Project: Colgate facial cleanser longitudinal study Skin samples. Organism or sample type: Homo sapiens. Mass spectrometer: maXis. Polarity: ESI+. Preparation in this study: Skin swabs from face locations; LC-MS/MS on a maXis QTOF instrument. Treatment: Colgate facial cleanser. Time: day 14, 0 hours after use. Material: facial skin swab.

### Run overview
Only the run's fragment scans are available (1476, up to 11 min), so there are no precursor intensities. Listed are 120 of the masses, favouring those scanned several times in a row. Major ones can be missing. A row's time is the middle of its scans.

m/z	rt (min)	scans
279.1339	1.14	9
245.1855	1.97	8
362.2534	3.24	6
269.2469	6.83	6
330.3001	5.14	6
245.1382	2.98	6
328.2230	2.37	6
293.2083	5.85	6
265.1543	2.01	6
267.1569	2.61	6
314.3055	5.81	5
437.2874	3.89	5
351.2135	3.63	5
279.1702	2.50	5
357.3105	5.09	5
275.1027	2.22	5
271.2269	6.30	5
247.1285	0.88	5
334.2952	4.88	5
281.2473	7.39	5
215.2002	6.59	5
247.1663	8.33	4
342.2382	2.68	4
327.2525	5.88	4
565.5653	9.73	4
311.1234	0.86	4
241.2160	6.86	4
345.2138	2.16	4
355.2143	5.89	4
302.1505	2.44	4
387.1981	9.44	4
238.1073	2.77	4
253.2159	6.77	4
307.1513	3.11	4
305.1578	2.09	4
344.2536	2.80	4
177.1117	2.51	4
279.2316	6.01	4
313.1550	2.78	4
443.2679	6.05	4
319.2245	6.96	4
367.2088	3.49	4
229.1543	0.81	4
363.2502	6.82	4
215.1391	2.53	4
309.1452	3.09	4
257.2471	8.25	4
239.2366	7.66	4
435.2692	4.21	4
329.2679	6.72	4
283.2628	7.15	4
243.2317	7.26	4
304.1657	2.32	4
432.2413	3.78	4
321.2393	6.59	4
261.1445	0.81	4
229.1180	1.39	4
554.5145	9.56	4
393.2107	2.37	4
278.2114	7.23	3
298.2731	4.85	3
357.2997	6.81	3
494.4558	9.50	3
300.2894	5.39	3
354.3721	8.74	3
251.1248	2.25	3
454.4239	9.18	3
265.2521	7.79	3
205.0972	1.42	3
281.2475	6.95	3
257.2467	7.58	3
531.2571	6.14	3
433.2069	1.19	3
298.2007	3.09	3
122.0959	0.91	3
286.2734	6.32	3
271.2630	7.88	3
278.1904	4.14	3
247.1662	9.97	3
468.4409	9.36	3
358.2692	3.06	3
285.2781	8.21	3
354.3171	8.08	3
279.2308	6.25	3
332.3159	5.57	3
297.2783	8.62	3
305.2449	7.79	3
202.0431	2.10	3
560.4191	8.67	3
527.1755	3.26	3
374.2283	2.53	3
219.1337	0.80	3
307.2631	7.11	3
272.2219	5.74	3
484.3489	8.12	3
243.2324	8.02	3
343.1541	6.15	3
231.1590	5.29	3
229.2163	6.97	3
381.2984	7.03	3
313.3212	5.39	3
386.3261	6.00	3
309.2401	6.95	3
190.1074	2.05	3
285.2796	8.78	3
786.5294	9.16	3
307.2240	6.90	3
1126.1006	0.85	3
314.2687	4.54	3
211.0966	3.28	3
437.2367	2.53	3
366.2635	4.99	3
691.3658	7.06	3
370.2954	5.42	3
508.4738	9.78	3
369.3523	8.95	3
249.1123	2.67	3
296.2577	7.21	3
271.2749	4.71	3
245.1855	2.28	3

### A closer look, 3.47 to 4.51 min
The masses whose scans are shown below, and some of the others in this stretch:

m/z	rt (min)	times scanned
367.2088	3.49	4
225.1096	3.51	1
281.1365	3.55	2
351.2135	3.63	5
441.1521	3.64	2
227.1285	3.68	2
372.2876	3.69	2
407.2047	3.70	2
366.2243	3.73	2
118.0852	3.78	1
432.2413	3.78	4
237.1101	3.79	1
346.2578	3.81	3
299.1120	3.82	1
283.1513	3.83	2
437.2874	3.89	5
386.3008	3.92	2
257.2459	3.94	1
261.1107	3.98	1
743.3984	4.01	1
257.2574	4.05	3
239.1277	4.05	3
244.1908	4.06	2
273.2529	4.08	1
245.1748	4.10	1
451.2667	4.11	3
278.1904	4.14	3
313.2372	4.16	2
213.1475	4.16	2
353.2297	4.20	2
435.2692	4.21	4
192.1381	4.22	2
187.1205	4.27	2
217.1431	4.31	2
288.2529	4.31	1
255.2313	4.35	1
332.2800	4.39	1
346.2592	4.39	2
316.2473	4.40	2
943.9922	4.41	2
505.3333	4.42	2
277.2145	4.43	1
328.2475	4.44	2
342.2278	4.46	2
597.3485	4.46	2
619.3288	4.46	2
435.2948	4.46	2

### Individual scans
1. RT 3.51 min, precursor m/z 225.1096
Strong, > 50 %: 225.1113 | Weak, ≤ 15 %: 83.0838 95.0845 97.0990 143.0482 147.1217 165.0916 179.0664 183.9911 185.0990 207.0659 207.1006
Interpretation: Composition C10H18NaO4+; not identified further. Another ion of the same compound would help confirm this.

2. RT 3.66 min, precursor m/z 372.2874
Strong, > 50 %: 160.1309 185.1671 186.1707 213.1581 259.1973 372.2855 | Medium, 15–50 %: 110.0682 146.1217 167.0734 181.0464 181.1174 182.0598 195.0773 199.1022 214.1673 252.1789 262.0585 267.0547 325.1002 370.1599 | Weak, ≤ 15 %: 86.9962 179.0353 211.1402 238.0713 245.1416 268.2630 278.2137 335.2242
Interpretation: Tentative composition C19H38N3O4+. A better scan would help confirm this. Some main peaks are unassigned, so the spectrum may be mixed.

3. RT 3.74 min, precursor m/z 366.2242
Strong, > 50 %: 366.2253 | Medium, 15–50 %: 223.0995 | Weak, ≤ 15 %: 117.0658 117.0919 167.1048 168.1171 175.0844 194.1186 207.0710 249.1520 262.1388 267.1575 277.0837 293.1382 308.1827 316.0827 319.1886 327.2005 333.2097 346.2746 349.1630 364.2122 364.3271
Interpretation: Tentative composition C20H32NO5+. A better scan would help confirm this.

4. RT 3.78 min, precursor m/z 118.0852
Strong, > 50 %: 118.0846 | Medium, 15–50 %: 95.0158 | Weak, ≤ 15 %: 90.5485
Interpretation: Tentative composition C5H12NO2+. A better scan would help confirm this.

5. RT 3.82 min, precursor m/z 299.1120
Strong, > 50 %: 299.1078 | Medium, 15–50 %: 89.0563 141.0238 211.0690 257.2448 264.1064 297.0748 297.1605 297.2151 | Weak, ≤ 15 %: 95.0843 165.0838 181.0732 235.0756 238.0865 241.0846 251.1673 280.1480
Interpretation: Tentative composition C12H20NaO7+. Another ion of the same compound would help confirm this. Some main peaks are unassigned, so the spectrum may be mixed.

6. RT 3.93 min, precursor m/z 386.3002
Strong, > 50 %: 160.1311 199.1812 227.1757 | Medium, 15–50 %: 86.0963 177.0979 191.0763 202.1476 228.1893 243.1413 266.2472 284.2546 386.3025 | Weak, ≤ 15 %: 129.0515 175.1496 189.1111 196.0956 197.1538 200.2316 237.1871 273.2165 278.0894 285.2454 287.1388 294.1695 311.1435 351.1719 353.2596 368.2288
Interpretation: By mass alone: 86.0963 C5H12N+. No confident formula. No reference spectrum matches.

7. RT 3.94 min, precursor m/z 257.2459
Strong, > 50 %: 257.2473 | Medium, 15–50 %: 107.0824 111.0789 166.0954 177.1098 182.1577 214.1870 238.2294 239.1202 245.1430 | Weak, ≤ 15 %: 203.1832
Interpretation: Tentative composition C16H33O2+. A better scan would help confirm this.

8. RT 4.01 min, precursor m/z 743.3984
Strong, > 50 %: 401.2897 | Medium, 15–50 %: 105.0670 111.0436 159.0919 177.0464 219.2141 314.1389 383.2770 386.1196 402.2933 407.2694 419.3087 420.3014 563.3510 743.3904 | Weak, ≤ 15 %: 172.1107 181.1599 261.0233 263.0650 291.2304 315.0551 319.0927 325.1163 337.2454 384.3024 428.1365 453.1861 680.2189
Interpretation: Tentative composition C34H63O17+. A better scan would help confirm this.

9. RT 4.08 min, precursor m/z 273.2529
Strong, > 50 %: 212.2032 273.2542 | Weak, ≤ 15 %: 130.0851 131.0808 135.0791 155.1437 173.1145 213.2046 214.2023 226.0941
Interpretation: Tentative composition C15H33N2O2+. A better scan would help confirm this.

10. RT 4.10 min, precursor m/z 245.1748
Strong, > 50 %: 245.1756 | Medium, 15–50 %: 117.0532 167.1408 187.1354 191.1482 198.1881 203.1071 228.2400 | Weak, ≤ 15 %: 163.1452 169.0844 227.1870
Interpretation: Tentative composition C13H25O4+. A better scan would help confirm this.

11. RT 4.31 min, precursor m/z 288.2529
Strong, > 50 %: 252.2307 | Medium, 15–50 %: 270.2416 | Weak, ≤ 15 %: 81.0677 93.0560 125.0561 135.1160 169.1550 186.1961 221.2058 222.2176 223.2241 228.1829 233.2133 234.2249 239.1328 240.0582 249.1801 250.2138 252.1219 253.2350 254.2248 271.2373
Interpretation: C16H34NO3+; most likely C16H33NO3 as [M+H]+. No structure assigned. A better scan would help confirm this. Estimated probability 0.73.
Peaks: 270.2416 C16H32NO2+ | 252.2307 C16H30NO+ | 135.1160 C10H15+

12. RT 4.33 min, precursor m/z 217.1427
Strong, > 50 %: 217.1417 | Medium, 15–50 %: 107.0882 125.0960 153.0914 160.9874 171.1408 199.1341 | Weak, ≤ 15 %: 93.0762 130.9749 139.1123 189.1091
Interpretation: Tentative composition C11H21O4+.

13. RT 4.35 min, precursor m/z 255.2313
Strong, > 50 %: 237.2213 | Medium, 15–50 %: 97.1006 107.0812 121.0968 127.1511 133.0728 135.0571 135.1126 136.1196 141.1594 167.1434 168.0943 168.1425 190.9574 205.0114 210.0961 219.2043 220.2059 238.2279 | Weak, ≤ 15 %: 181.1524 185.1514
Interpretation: C16H31O2+; most likely C16H30O2 as [M+H]+. No structure assigned. Some main peaks are unassigned, so the spectrum may be mixed.

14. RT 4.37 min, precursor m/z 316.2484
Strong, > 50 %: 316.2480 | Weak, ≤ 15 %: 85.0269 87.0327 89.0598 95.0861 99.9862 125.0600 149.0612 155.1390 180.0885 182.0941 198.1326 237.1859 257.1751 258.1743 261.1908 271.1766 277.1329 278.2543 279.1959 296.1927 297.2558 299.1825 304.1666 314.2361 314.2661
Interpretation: Tentative composition C17H34NO4+.

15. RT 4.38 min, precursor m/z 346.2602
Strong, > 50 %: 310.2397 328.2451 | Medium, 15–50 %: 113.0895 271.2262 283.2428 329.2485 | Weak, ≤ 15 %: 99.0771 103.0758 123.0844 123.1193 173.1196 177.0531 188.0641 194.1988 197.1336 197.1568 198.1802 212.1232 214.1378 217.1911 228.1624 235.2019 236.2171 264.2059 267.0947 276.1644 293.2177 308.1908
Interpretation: Tentative composition C18H36NO5+. A better scan would help confirm this.

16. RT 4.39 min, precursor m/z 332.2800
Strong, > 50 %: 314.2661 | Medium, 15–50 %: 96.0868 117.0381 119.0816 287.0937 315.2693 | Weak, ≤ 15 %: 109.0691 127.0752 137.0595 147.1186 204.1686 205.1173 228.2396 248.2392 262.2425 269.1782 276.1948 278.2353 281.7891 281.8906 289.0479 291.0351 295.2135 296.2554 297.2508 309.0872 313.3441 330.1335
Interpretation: Tentative composition C18H38NO4+. Some main peaks are unassigned, so the spectrum may be mixed.

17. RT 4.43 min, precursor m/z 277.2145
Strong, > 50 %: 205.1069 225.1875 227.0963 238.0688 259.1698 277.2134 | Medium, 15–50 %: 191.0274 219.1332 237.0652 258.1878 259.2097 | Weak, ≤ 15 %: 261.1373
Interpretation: Composition C18H29O2+; not identified further. A better scan would help confirm this. Some main peaks are unassigned, so the spectrum may be mixed.

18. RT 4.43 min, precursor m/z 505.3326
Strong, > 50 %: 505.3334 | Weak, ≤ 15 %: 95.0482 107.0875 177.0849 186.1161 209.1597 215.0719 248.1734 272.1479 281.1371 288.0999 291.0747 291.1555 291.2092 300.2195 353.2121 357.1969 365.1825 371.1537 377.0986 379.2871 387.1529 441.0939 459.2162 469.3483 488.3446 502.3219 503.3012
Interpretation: Composition C24H50NaO9+; not identified further. Another ion of the same compound would help confirm this.

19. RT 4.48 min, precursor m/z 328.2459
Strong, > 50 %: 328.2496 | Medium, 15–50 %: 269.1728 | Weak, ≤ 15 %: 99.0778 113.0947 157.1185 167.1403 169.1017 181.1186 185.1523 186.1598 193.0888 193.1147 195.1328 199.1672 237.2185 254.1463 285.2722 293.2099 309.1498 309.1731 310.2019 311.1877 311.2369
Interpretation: Tentative composition C18H34NO4+. A better scan would help confirm this.

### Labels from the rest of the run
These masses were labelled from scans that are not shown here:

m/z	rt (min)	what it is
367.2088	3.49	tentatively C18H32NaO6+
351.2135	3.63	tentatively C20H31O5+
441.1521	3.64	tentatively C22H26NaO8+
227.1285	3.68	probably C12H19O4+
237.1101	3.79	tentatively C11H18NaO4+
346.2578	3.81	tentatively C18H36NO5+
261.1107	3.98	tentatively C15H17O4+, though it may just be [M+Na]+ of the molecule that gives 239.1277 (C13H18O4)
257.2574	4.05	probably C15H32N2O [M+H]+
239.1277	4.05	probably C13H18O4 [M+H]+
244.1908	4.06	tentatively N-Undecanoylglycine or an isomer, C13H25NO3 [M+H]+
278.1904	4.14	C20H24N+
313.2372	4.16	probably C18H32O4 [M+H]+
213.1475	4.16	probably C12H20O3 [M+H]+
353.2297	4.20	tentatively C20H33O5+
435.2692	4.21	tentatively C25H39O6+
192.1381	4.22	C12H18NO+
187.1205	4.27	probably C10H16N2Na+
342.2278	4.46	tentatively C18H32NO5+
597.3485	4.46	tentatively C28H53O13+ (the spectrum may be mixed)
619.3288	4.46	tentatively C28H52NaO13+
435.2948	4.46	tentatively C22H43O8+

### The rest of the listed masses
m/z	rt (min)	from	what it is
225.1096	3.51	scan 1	probably C10H18NaO4+
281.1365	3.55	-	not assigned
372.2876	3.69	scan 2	tentatively C19H38N3O4+ (the spectrum may be mixed)
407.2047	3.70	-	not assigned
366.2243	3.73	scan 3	tentatively C20H32NO5+
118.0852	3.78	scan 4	tentatively C5H12NO2+
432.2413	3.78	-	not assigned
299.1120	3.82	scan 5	tentatively C12H20NaO7+ (the spectrum may be mixed)
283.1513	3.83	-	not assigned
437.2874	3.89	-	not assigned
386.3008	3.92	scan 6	not assigned
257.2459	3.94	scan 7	tentatively C16H33O2+
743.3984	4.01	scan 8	tentatively C34H63O17+
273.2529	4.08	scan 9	tentatively C15H33N2O2+
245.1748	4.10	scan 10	tentatively C13H25O4+
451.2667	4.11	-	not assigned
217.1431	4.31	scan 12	tentatively C11H21O4+
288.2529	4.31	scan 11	probably C16H33NO3 [M+H]+
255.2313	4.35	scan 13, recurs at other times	probably C16H30O2 [M+H]+ (the spectrum may be mixed) (perhaps background, or a peak's tail)
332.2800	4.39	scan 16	tentatively C18H38NO4+ (the spectrum may be mixed)
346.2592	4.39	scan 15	tentatively C18H36NO5+
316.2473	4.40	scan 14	tentatively C17H34NO4+
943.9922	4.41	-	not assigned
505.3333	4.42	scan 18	probably C24H50NaO9+
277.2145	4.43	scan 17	probably C18H29O2+ (the spectrum may be mixed)
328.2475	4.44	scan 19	tentatively C18H34NO4+